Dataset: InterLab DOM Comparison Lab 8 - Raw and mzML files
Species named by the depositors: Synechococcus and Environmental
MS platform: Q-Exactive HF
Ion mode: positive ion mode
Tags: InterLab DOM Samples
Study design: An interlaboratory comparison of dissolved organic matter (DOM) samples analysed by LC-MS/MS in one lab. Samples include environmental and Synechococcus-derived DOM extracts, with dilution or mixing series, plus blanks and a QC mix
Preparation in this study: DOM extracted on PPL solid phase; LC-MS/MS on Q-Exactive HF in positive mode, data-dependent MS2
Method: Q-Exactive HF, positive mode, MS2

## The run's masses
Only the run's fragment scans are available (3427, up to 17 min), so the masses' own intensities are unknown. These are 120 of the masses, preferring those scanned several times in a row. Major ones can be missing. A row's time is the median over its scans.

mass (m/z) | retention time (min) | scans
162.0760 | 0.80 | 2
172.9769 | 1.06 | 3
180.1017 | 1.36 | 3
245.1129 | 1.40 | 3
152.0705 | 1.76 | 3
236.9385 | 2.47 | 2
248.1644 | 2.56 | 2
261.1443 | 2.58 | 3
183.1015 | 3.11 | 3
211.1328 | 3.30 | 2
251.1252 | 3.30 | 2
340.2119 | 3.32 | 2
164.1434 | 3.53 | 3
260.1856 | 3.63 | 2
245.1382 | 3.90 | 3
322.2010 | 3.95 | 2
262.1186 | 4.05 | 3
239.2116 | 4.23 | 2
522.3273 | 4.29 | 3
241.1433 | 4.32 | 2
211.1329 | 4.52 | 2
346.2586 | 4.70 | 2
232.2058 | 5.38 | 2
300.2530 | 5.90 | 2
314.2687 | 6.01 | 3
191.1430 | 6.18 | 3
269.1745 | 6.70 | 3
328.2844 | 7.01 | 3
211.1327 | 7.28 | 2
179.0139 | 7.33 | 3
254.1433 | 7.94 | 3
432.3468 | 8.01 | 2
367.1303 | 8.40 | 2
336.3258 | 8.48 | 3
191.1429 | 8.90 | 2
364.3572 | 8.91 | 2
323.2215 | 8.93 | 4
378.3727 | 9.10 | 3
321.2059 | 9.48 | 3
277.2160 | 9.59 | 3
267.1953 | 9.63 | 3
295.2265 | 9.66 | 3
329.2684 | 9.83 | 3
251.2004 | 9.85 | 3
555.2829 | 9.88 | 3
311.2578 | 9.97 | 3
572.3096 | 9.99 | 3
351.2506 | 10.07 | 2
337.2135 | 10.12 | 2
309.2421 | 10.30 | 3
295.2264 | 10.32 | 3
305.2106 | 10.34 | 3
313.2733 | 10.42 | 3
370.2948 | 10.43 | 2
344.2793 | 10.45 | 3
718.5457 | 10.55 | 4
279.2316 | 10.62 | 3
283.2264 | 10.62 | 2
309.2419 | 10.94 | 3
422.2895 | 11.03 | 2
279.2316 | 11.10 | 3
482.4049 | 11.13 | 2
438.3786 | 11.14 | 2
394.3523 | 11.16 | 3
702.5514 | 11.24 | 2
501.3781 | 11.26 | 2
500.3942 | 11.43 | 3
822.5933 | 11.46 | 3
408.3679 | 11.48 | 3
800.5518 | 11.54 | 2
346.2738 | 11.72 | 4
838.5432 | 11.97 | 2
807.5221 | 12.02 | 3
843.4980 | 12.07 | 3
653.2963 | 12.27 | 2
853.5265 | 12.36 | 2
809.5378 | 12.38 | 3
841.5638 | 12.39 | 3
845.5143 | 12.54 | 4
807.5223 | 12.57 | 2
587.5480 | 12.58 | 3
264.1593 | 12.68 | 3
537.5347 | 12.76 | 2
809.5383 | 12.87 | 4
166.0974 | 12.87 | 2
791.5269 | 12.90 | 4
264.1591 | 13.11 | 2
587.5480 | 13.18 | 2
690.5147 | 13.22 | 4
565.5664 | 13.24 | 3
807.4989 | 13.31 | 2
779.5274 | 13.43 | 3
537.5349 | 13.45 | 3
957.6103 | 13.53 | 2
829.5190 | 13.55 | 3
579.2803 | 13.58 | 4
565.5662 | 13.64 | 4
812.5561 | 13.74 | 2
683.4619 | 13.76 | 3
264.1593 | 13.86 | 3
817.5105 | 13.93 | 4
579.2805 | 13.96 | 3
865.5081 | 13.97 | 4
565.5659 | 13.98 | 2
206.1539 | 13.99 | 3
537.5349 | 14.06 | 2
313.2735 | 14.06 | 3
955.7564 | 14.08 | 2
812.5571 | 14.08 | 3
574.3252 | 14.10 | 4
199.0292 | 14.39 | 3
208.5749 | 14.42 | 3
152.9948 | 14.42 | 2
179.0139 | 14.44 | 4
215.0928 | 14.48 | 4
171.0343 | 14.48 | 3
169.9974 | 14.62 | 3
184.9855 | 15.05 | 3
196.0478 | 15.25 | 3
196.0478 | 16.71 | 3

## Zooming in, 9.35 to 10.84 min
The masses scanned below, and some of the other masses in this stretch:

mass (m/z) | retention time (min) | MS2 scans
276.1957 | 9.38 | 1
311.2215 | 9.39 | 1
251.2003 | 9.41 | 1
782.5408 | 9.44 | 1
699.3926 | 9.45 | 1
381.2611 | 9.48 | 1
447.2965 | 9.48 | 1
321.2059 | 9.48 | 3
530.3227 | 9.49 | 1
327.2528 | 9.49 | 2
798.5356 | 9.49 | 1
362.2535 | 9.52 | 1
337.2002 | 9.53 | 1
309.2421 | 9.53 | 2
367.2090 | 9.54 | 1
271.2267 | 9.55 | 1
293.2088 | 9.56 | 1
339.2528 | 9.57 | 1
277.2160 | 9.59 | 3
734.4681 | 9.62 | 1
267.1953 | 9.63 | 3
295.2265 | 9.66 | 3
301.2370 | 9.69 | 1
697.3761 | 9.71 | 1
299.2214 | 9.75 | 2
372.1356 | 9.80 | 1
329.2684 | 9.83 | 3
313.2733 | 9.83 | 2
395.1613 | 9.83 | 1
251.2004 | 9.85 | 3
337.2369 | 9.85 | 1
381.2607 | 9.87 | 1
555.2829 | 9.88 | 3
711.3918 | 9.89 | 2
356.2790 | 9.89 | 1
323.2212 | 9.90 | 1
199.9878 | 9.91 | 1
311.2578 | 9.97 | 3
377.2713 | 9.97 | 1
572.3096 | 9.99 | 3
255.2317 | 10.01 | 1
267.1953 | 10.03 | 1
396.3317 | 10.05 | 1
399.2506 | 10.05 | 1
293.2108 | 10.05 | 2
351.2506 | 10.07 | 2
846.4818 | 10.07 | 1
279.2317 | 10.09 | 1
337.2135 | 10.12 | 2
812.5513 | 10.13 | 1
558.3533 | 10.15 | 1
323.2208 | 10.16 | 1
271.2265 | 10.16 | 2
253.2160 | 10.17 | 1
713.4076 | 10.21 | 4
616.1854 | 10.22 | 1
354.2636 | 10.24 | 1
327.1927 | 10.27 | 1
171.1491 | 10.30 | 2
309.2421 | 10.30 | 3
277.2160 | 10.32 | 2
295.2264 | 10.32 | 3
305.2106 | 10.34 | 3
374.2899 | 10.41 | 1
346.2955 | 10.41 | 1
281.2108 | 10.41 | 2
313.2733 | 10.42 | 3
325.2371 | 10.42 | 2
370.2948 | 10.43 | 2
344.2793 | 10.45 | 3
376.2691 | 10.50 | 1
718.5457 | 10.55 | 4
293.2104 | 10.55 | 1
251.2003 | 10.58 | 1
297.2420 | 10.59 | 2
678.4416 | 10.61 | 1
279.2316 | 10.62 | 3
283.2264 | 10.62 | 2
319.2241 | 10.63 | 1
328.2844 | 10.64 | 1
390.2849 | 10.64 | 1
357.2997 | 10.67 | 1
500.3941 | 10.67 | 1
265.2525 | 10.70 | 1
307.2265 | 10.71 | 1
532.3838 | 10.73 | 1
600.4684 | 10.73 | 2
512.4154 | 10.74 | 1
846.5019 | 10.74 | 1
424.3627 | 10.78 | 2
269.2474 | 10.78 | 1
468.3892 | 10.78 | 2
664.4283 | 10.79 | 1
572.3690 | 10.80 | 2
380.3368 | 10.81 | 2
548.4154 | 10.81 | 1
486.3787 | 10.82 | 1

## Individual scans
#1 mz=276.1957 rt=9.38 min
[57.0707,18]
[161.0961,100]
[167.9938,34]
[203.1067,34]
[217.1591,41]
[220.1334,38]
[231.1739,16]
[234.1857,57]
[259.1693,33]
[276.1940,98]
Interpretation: Mass differences fit NH3 to 259.1693, C2H2O to 234.1857, CH3NO to 231.1739, C4H8 to 220.1334. Formula candidates: C17H26NO2+ 0.88. If C17H26NO2+: fragment formulas: 259.1693 C17H23O2+, 234.1857 C15H24NO+, 231.1739 C16H23O+, 220.1334 C13H18NO2+, 217.1591 C15H21O+, 203.1067 C13H15O2+, 161.0961 C11H13O+, 57.0707 C4H9+. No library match.

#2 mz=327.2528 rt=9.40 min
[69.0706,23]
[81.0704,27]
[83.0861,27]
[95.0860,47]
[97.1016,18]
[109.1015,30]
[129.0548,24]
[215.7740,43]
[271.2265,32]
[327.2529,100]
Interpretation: The ion is C19H35O4+.
Assigned peaks:
- m/z 69.0706 C5H9+
- m/z 81.0704 C6H9+
- m/z 83.0861 C6H11+
- m/z 95.0860 C7H11+
- m/z 97.1016 C7H13+
- m/z 109.1015 C8H13+
- m/z 129.0548 C6H9O3+
- m/z 271.2265 C16H31O3+ (C3H4O lost)
- m/z 327.2529 precursor

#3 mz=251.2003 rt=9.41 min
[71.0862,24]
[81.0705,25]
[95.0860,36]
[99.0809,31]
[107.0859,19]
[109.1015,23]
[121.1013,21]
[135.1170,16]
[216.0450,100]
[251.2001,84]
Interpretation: The ion is C16H27O2+.
Assigned peaks:
- m/z 71.0862 C5H11+
- m/z 81.0705 C6H9+
- m/z 95.0860 C7H11+
- m/z 99.0809 C6H11O+
- m/z 107.0859 C8H11+
- m/z 109.1015 C8H13+
- m/z 121.1013 C9H13+
- m/z 135.1170 C10H15+
- m/z 251.2001 precursor

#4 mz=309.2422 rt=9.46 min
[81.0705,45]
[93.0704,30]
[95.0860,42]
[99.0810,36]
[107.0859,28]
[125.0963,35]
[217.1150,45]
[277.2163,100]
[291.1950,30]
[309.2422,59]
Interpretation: The ion is C19H33O3+.
Assigned peaks:
- m/z 81.0705 C6H9+
- m/z 93.0704 C7H9+
- m/z 95.0860 C7H11+
- m/z 99.0810 C6H11O+
- m/z 107.0859 C8H11+
- m/z 125.0963 C8H13O+
- m/z 277.2163 C18H29O2+ (CH4O lost)
- m/z 309.2422 precursor

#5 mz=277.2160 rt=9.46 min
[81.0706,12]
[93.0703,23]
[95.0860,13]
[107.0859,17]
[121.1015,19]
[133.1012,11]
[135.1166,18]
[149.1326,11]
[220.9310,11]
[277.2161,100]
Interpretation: The ion is C18H29O2+.
Assigned peaks:
- m/z 81.0706 C6H9+
- m/z 93.0703 C7H9+
- m/z 95.0860 C7H11+
- m/z 107.0859 C8H11+
- m/z 121.1015 C9H13+
- m/z 133.1012 C10H13+
- m/z 135.1166 C10H15+
- m/z 149.1326 C11H17+
- m/z 277.2161 precursor

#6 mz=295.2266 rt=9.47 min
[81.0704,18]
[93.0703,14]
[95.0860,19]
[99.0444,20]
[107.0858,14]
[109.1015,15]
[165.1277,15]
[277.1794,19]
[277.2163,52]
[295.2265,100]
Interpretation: The ion is C18H31O3+.
Assigned peaks:
- m/z 81.0704 C6H9+
- m/z 93.0703 C7H9+
- m/z 95.0860 C7H11+
- m/z 99.0444 C5H7O2+
- m/z 107.0858 C8H11+
- m/z 109.1015 C8H13+
- m/z 165.1277 C11H17O+
- m/z 277.2163 C18H29O2+ (H2O lost)
- m/z 295.2265 precursor

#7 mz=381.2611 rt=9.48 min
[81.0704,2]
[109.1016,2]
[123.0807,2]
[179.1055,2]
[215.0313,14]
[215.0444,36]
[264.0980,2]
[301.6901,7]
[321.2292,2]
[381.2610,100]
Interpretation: The ion is C20H38NaO5+. Another ion of the same compound would help confirm this.

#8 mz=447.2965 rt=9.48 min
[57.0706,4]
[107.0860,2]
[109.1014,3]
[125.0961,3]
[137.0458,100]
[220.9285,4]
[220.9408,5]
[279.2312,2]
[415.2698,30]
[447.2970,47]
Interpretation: Fragments with one fitting formula: 137.0458 C5H5N4O+. Formula candidates: C24H39N4O4+ 0.19. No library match.

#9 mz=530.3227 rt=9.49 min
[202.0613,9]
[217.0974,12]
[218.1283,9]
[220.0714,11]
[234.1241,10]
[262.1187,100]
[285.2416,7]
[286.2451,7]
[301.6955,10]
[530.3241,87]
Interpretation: Formula: undetermined. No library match.

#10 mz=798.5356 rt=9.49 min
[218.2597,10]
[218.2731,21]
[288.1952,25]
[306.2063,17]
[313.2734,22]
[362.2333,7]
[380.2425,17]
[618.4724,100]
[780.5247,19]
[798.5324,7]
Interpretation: Tentative composition C43H76NO12+.
Assigned peaks:
- m/z 306.2063 C18H28NO3+
- m/z 313.2734 C19H37O3+
- m/z 362.2333 C21H32NO4+
- m/z 618.4724 C37H64NO6+
- m/z 780.5247 C43H74NO11+ (H2O lost)
- m/z 798.5324 precursor

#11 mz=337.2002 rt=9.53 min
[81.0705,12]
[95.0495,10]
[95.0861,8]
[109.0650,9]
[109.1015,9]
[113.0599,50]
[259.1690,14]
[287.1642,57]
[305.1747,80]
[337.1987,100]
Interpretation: Mass differences fit CH4O to 305.1747. Formula candidates: C19H29O5+ 0.77. If C19H29O5+: peaks explained: 305.1747 C18H25O4+, 287.1642 C18H23O3+, 259.1690 C17H23O2+, 113.0599 C6H9O2+, 109.1015 C8H13+, 109.0650 C7H9O+, 95.0861 C7H11+, 95.0495 C6H7O+, 81.0705 C6H9+. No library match.

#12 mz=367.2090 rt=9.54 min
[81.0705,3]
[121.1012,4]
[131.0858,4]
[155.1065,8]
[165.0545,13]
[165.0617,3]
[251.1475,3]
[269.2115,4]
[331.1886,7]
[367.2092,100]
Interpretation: Tentative composition C18H32NaO6+. Another ion of the same compound would help confirm this.
Assigned peaks:
- m/z 81.0705 C6H9+
- m/z 121.1012 C9H13+
- m/z 131.0858 C10H11+
- m/z 155.1065 C9H15O2+
- m/z 165.0545 C9H9O3+
- m/z 269.2115 C16H29O3+ (C2H3NaO3 lost)
- m/z 367.2092 precursor

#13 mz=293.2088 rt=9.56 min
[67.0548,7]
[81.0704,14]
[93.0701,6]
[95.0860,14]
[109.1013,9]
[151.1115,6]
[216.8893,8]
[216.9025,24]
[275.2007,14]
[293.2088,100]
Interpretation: The ion is C16H30NaO3+. Another ion of the same compound would help confirm this.
Assigned peaks:
- m/z 67.0548 C5H7+
- m/z 81.0704 C6H9+
- m/z 93.0701 C7H9+
- m/z 95.0860 C7H11+
- m/z 109.1013 C8H13+
- m/z 151.1115 C10H15O+
- m/z 293.2088 precursor

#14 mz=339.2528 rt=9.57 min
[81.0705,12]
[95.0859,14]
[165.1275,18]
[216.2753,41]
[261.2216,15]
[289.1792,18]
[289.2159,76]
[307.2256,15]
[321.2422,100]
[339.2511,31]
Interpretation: C20H35O4+; most likely C20H34O4 as [M+H]+. No structure assigned.
Assigned peaks:
- m/z 81.0705 C6H9+
- m/z 95.0859 C7H11+
- m/z 165.1275 C11H17O+
- m/z 261.2216 C18H29O+ (C2H6O3 lost)
- m/z 289.2159 C19H29O2+
- m/z 321.2422 C20H33O3+ (H2O lost)
- m/z 339.2511 precursor

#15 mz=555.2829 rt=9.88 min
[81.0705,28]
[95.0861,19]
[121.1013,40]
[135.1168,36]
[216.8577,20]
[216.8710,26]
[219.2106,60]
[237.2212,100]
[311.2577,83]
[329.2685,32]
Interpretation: C25H47O11S+; most likely C25H46O11S as [M+H]+. No structure assigned.
Assigned peaks:
- m/z 81.0705 C6H9+
- m/z 95.0861 C7H11+
- m/z 121.1013 C9H13+
- m/z 135.1168 C10H15+
- m/z 219.2106 C16H27+
- m/z 237.2212 C16H29O+
- m/z 311.2577 C19H35O3+
- m/z 329.2685 C19H37O4+

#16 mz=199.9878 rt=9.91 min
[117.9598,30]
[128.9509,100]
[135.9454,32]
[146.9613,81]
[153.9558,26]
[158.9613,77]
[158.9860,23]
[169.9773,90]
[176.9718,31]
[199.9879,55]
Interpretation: Reads as inorganic or metal-containing ion.

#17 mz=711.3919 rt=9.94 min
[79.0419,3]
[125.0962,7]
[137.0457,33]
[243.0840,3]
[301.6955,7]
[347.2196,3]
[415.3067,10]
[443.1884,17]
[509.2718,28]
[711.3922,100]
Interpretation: Fragments with one fitting formula: 137.0457 C5H5N4O+, 125.0962 C8H13O+. Formula candidates: C33H55N6O11+ 0.10. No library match.

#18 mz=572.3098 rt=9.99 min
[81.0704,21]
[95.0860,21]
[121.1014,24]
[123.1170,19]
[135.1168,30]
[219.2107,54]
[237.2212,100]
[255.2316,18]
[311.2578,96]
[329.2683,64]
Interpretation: Probably SQMG 16:1, C25H46O11S, as [M+NH4]+.
Assigned peaks:
- m/z 81.0704 C6H9+
- m/z 95.0860 C7H11+
- m/z 121.1014 C9H13+
- m/z 123.1170 C9H15+
- m/z 135.1168 C10H15+
- m/z 219.2107 C16H27+
- m/z 237.2212 C16H29O+
- m/z 255.2316 C16H31O2+
- m/z 311.2578 C19H35O3+
- m/z 329.2683 C19H37O4+

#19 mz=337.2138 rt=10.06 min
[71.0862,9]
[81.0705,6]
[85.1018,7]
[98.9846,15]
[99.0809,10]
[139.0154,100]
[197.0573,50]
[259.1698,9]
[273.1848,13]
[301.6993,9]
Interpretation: Fragments with one fitting formula: 99.0809 C6H11O+, 85.1018 C6H13+. Formula candidates: C16H34O5P+ 0.48. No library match.

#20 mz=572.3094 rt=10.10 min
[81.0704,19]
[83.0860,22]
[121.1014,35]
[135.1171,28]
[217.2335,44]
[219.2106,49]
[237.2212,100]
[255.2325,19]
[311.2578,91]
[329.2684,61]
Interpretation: Probably SQMG 16:1, C25H46O11S, as [M+NH4]+.
Assigned peaks:
- m/z 81.0704 C6H9+
- m/z 83.0860 C6H11+
- m/z 121.1014 C9H13+
- m/z 135.1171 C10H15+
- m/z 219.2106 C16H27+
- m/z 237.2212 C16H29O+
- m/z 255.2325 C16H31O2+
- m/z 311.2578 C19H35O3+
- m/z 329.2684 C19H37O4+

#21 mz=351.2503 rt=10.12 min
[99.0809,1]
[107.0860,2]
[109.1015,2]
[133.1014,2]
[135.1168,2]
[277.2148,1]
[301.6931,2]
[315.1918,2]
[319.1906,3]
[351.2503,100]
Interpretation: The ion is C19H36NaO4+. Another ion of the same compound would help confirm this.

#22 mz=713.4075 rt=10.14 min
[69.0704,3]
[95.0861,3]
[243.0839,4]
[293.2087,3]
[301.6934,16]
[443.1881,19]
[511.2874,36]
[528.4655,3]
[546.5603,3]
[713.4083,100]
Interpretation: C35H62NaO13+; most likely C35H62O13 as [M+Na]+. No structure assigned. This scan alone may not settle the call.
Assigned peaks:
- m/z 69.0704 C5H9+
- m/z 95.0861 C7H11+
- m/z 243.0839 C9H16NaO6+
- m/z 293.2087 C16H30NaO3+
- m/z 511.2874 C25H44NaO9+
- m/z 713.4083 precursor

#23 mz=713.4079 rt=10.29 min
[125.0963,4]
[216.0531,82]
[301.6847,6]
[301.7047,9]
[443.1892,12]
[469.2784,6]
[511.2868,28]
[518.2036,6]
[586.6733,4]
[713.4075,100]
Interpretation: Tentative composition C35H62NaO13+. This scan alone may not settle the call.

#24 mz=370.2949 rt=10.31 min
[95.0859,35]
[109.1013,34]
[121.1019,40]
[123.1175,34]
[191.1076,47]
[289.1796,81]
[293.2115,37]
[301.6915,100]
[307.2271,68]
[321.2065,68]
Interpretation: Tentative composition C21H40NO4+.
Assigned peaks:
- m/z 95.0859 C7H11+
- m/z 109.1013 C8H13+
- m/z 121.1019 C9H13+
- m/z 123.1175 C9H15+
- m/z 191.1076 C12H15O2+
- m/z 293.2115 C18H29O3+
- m/z 307.2271 C19H31O3+

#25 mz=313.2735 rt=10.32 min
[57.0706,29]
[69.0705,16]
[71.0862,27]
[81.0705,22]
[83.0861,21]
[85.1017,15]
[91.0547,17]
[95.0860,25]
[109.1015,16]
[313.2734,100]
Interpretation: Tentatively the lipid MG 16:0 (C19H38O4, [M+H-H2O]+).
Assigned peaks:
- m/z 57.0706 C4H9+
- m/z 69.0705 C5H9+
- m/z 71.0862 C5H11+
- m/z 81.0705 C6H9+
- m/z 83.0861 C6H11+
- m/z 85.1017 C6H13+
- m/z 91.0547 C7H7+
- m/z 95.0860 C7H11+
- m/z 109.1015 C8H13+
- m/z 313.2734 precursor

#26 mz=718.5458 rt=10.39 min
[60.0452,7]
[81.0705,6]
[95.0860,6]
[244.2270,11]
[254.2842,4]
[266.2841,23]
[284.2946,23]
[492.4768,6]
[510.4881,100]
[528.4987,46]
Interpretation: C39H76NO10+; most likely C39H75NO10 as [M+H]+. No structure assigned. Likely class: Sphingolipids.
Ranked candidates for C39H75NO10 [M+H]+:
- CCCCCCCCCCCCCCCC(O)C(COC1OC(C(=O)OC)C(O)C(O)C1O)NC(=O)C(O)CCCCCCCCCCCC: 16%
- other: 84%
Assigned peaks:
- m/z 60.0452 C2H6NO+
- m/z 81.0705 C6H9+
- m/z 95.0860 C7H11+
- m/z 244.2270 C14H30NO2+
- m/z 254.2842 C17H36N+
- m/z 266.2841 C18H36N+
- m/z 284.2946 C18H38NO+
- m/z 492.4768 C32H62NO2+
- m/z 510.4881 C32H64NO3+
- m/z 528.4987 C32H66NO4+

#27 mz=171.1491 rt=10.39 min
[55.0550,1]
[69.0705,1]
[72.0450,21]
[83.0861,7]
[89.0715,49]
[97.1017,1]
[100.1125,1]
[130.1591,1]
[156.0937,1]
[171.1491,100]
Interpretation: C9H19N2O+; most likely C9H18N2O as [M+H]+. No structure assigned.
Ranked candidates for C9H18N2O [M+H]+:
- 3-Cyclohexyl-1,1-dimethylurea, CN(C)C(=O)NC1CCCCC1: 28%
- other: 72%
Assigned peaks:
- m/z 72.0450 C3H6NO+ (C6H13N lost)
- m/z 83.0861 C6H11+ (C3H8N2O lost)
- m/z 89.0715 C3H9N2O+ (C6H10 lost)
- m/z 171.1491 precursor

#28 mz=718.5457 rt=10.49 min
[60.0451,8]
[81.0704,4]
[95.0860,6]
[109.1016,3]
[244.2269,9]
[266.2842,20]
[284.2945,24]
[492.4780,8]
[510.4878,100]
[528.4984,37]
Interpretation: C39H76NO10+; most likely C39H75NO10 as [M+H]+. No structure assigned. Likely class: Sphingolipids.
Ranked candidates for C39H75NO10 [M+H]+:
- CCCCCCCCCCCCCCCC(O)C(COC1OC(C(=O)OC)C(O)C(O)C1O)NC(=O)C(O)CCCCCCCCCCCC: 16%
- other: 84%
Assigned peaks:
- m/z 60.0451 C2H6NO+
- m/z 95.0860 C7H11+
- m/z 244.2269 C14H30NO2+
- m/z 266.2842 C18H36N+
- m/z 284.2945 C18H38NO+
- m/z 492.4780 C32H62NO2+
- m/z 510.4878 C32H64NO3+
- m/z 528.4984 C32H66NO4+

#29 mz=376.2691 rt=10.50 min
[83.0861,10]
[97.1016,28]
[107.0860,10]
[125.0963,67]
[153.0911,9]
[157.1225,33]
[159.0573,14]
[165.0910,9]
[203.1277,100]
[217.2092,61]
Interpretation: C19H38NO6+; most likely C19H34O6 as [M+NH4]+. No structure assigned.
Assigned peaks:
- m/z 83.0861 C6H11+
- m/z 97.1016 C7H13+
- m/z 107.0860 C8H11+
- m/z 125.0963 C8H13O+
- m/z 153.0911 C9H13O2+
- m/z 157.1225 C9H17O2+
- m/z 165.0910 C10H13O2+
- m/z 203.1277 C10H19O4+

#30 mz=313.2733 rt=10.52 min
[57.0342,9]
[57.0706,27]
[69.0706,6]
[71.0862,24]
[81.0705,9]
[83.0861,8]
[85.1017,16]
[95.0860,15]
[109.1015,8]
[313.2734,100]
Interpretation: Tentatively the lipid MG 16:0 (C19H38O4, [M+H-H2O]+).
Assigned peaks:
- m/z 57.0342 C3H5O+
- m/z 57.0706 C4H9+
- m/z 69.0706 C5H9+
- m/z 71.0862 C5H11+
- m/z 81.0705 C6H9+
- m/z 83.0861 C6H11+
- m/z 85.1017 C6H13+
- m/z 95.0860 C7H11+
- m/z 109.1015 C8H13+
- m/z 313.2734 precursor

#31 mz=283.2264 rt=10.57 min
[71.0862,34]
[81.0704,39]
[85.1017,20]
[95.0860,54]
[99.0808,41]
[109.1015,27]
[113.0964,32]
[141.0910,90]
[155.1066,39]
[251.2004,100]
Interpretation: Tentatively the lipid FA 16:2;O methyl ester (C17H30O3, [M+H]+).
Assigned peaks:
- m/z 71.0862 C5H11+
- m/z 81.0704 C6H9+
- m/z 85.1017 C6H13+
- m/z 95.0860 C7H11+
- m/z 99.0808 C6H11O+
- m/z 109.1015 C8H13+
- m/z 113.0964 C7H13O+
- m/z 141.0910 C8H13O2+
- m/z 155.1066 C9H15O2+
- m/z 251.2004 C16H27O2+ (CH4O lost)

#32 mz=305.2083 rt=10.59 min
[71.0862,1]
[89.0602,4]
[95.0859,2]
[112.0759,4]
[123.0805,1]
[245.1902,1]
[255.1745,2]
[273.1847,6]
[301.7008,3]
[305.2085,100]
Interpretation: The ion is C17H30NaO3+. Another ion of the same compound would help confirm this.
Assigned peaks:
- m/z 71.0862 C5H11+
- m/z 95.0859 C7H11+
- m/z 123.0805 C8H11O+
- m/z 245.1902 C17H25O+
- m/z 305.2085 precursor

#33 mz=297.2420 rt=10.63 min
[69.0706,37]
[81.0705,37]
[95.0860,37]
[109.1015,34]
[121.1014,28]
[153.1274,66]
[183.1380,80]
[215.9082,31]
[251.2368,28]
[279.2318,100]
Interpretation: The ion is C18H33O3+.
Assigned peaks:
- m/z 69.0706 C5H9+
- m/z 81.0705 C6H9+
- m/z 95.0860 C7H11+
- m/z 109.1015 C8H13+
- m/z 121.1014 C9H13+
- m/z 153.1274 C10H17O+
- m/z 183.1380 C11H19O2+
- m/z 251.2368 C17H31O+ (CH2O2 lost)
- m/z 279.2318 C18H31O2+ (H2O lost)

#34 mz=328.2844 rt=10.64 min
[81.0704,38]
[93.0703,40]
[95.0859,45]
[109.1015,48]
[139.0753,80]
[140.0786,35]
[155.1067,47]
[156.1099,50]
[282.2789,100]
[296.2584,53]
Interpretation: The ion is C19H38NO3+.
Assigned peaks:
- m/z 81.0704 C6H9+
- m/z 93.0703 C7H9+
- m/z 95.0859 C7H11+
- m/z 109.1015 C8H13+
- m/z 139.0753 C8H11O2+
- m/z 155.1067 C9H15O2+
- m/z 282.2789 C18H36NO+ (CH2O2 lost)
- m/z 296.2584 C18H34NO2+ (CH4O lost)

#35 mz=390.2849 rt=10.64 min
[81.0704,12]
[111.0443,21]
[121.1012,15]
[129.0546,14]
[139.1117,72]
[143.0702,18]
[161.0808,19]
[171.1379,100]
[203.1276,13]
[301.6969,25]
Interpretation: C20H40NO6+; most likely C20H36O6 as [M+NH4]+. No structure assigned.
Assigned peaks:
- m/z 81.0704 C6H9+
- m/z 111.0443 C6H7O2+
- m/z 121.1012 C9H13+
- m/z 129.0546 C6H9O3+
- m/z 139.1117 C9H15O+
- m/z 143.0702 C7H11O3+
- m/z 161.0808 C7H13O4+
- m/z 171.1379 C10H19O2+
- m/z 203.1276 C10H19O4+

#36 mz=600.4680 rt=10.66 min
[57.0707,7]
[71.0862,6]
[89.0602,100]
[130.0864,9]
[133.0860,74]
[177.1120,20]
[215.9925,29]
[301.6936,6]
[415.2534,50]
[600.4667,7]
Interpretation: Tentatively Polidocanol, CCCCCCCCCCCCOCCOCCOCCOCCOCCOCCOCCOCCOCCO or a related isomer (C30H62O10, [M+NH4]+). Likely class: Organooxygen compounds.
Assigned peaks:
- m/z 57.0707 C4H9+
- m/z 71.0862 C5H11+
- m/z 89.0602 C4H9O2+
- m/z 133.0860 C6H13O3+
- m/z 177.1120 C8H17O4+
- m/z 415.2534 C18H39O10+
- m/z 600.4667 precursor

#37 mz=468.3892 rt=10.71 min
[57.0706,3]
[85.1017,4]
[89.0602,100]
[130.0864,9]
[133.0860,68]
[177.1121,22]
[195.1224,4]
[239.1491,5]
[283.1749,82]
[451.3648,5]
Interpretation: C24H54NO7+; most likely C24H50O7 as [M+NH4]+. No structure assigned. Likely class: Organooxygen compounds.
Ranked candidates for C24H50O7 [M+NH4]+:
- Hexaethylene glycol monododecyl ether, CCCCCCCCCCCCOCCOCCOCCOCCOCCOCCO: 38%
- CCCCCCCCCCC(C)OCCOCCOCCOCCOCCOCCO (in silico): 5%
- other: 57%
Assigned peaks:
- m/z 195.1224 C8H19O5+
- m/z 239.1491 C10H23O6+
- m/z 283.1749 C12H27O7+
- m/z 451.3648 C24H51O7+ (NH3 lost)

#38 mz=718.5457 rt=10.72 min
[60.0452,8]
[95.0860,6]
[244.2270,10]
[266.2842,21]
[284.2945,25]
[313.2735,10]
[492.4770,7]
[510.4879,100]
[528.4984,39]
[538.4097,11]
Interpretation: C39H76NO10+; most likely C39H75NO10 as [M+H]+. No structure assigned. Likely class: Sphingolipids.
Ranked candidates for C39H75NO10 [M+H]+:
- CCCCCCCCCCCCCCCC(O)C(COC1OC(C(=O)OC)C(O)C(O)C1O)NC(=O)C(O)CCCCCCCCCCCC: 16%
- other: 84%
Assigned peaks:
- m/z 60.0452 C2H6NO+
- m/z 95.0860 C7H11+
- m/z 244.2270 C14H30NO2+
- m/z 266.2842 C18H36N+
- m/z 284.2945 C18H38NO+
- m/z 313.2735 C19H37O3+
- m/z 492.4770 C32H62NO2+
- m/z 510.4879 C32H64NO3+
- m/z 528.4984 C32H66NO4+

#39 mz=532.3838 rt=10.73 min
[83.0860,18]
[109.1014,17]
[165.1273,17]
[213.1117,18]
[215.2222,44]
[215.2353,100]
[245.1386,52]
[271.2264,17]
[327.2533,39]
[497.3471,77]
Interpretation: The ion is C28H54NO8+. This scan alone may not settle the call.
Assigned peaks:
- m/z 83.0860 C6H11+
- m/z 109.1014 C8H13+
- m/z 165.1273 C11H17O+
- m/z 213.1117 C11H17O4+
- m/z 245.1386 C12H21O5+
- m/z 271.2264 C16H31O3+
- m/z 327.2533 C19H35O4+
- m/z 497.3471 C28H49O7+ (H2O + NH3 lost)

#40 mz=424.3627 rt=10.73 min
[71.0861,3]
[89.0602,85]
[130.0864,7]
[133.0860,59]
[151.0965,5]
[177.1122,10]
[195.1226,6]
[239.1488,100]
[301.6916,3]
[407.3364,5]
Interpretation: [M+NH4]+ of C22H46O6; probably Laureth-5, CCCCCCCCCCCCOCCOCCOCCOCCOCCO or a near isomer. Likely class: Organooxygen compounds.
Ranked candidates for C22H46O6 [M+NH4]+:
- Laureth-5, CCCCCCCCCCCCOCCOCCOCCOCCOCCO: 49%
- CCCCCCCCCCC(C)OCCOCCOCCOCCOCCO: 17%
- CCCCCCCCCC(CC)OCCOCCOCCOCCOCCO: 9%
- CCCCCCCC(CCCC)OCCOCCOCCOCCOCCO: 4%
- other: 21%
Assigned peaks:
- m/z 151.0965 C6H15O4+
- m/z 195.1226 C8H19O5+
- m/z 239.1488 C10H23O6+
- m/z 407.3364 C22H47O6+ (NH3 lost)

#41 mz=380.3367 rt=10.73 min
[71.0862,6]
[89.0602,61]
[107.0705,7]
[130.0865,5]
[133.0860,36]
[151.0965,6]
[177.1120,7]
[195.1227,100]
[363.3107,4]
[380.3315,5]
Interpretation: Tentatively 3,6,9,12-Tetraoxatetracosan-1-ol, CCCCCCCCCCCCOCCOCCOCCOCCO or a related isomer (C20H42O5, [M+NH4]+). Likely class: Organooxygen compounds.
Assigned peaks:
- m/z 71.0862 C5H11+
- m/z 107.0705 C4H11O3+
- m/z 151.0965 C6H15O4+
- m/z 195.1227 C8H19O5+
- m/z 363.3107 C20H43O5+ (NH3 lost)

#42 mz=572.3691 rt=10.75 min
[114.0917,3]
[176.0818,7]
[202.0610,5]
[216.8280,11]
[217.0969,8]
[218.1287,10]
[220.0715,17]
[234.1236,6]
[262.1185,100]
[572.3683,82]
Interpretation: Formula candidates: C32H50N3O6+ 0.35; C28H56NNaO7P+ 0.14. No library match.

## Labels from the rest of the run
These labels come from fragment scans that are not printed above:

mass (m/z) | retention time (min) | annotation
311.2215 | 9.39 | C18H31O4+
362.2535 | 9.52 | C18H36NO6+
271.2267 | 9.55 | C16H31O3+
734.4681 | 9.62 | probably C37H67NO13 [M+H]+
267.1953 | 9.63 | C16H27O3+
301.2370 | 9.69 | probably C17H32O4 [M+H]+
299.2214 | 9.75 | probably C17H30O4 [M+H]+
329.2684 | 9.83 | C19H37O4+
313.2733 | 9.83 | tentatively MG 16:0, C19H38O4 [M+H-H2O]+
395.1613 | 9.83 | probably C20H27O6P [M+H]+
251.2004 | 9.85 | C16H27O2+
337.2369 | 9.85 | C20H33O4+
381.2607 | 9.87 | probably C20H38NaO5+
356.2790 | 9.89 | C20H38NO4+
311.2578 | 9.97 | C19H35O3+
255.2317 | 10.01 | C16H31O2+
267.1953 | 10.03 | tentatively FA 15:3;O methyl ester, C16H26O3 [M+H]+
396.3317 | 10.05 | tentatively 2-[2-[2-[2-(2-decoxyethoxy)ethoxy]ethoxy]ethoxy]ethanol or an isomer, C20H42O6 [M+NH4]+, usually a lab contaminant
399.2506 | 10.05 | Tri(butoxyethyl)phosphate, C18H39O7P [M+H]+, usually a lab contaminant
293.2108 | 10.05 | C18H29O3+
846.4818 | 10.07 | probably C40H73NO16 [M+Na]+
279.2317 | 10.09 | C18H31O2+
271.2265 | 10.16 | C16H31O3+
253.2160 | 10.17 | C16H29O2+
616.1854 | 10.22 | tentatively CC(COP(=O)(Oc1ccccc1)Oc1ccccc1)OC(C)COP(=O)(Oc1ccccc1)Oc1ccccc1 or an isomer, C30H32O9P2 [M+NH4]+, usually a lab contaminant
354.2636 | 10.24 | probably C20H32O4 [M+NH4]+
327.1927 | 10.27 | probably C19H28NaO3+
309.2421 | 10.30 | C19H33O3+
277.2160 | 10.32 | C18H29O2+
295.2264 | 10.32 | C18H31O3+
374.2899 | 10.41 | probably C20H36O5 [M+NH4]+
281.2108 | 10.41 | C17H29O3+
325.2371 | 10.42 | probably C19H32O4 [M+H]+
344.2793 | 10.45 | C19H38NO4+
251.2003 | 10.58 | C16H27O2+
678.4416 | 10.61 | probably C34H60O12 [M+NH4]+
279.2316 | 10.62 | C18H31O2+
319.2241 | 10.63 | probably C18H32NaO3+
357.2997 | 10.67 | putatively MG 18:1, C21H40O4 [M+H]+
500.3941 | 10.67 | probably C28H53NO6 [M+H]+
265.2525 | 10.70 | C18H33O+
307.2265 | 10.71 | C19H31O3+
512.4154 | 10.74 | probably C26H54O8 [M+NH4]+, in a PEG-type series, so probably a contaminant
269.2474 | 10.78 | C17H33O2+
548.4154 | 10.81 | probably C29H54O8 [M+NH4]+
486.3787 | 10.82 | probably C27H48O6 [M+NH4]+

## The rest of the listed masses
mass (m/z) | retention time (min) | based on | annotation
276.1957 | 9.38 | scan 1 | unassigned
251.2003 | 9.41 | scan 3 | C16H27O2+
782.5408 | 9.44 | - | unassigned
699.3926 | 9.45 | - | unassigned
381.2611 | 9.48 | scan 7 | probably C20H38NaO5+
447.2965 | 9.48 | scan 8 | unassigned
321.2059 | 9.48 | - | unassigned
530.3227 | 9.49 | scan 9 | unassigned
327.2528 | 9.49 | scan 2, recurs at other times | C19H35O4+ (perhaps background, or a peak's tail)
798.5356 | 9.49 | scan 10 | tentatively C43H76NO12+
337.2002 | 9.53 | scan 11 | unassigned
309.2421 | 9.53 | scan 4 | C19H33O3+
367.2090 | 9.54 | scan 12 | tentatively C18H32NaO6+
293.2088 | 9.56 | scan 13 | probably C16H30NaO3+
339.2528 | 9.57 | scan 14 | probably C20H34O4 [M+H]+
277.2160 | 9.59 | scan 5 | C18H29O2+
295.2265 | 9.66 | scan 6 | C18H31O3+
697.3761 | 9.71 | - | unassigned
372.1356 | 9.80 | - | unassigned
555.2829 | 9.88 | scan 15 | probably C25H46O11S [M+H]+
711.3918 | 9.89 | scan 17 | unassigned
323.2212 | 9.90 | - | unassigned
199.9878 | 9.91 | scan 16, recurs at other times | probably an inorganic or metal-containing ion (perhaps background, or a peak's tail)
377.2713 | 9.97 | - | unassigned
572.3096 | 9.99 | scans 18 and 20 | likely SQMG 16:1, C25H46O11S [M+NH4]+
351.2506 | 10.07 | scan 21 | probably C19H36NaO4+
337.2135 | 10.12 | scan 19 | unassigned
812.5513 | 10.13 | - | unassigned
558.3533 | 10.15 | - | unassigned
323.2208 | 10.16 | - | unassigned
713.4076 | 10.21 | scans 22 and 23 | probably C35H62O13 [M+Na]+
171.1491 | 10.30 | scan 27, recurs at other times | probably C9H18N2O [M+H]+ (perhaps background, or a peak's tail)
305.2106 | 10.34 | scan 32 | probably C17H30NaO3+
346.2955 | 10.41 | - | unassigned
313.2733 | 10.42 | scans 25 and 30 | tentatively MG 16:0, C19H38O4 [M+H-H2O]+
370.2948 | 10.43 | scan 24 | tentatively C21H40NO4+
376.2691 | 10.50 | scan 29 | probably C19H34O6 [M+NH4]+
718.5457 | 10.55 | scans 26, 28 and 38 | probably C39H75NO10 [M+H]+
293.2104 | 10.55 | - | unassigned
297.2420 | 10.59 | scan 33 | C18H33O3+
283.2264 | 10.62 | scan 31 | tentatively FA 16:2;O methyl ester, C17H30O3 [M+H]+
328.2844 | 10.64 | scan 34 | C19H38NO3+
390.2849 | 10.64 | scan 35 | probably C20H36O6 [M+NH4]+
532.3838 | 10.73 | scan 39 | probably C28H54NO8+
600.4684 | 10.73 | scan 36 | tentatively Polidocanol or an isomer, C30H62O10 [M+NH4]+, usually a lab contaminant
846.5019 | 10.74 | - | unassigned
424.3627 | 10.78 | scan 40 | likely Laureth-5 or an isomer, C22H46O6 [M+NH4]+, usually a lab contaminant
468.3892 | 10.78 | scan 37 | probably C24H50O7 [M+NH4]+, in a PEG-type series, so probably a contaminant
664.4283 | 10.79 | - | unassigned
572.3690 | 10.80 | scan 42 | unassigned
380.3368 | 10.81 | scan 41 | tentatively 3,6,9,12-Tetraoxatetracosan-1-ol or an isomer, C20H42O5 [M+NH4]+, usually a lab contaminant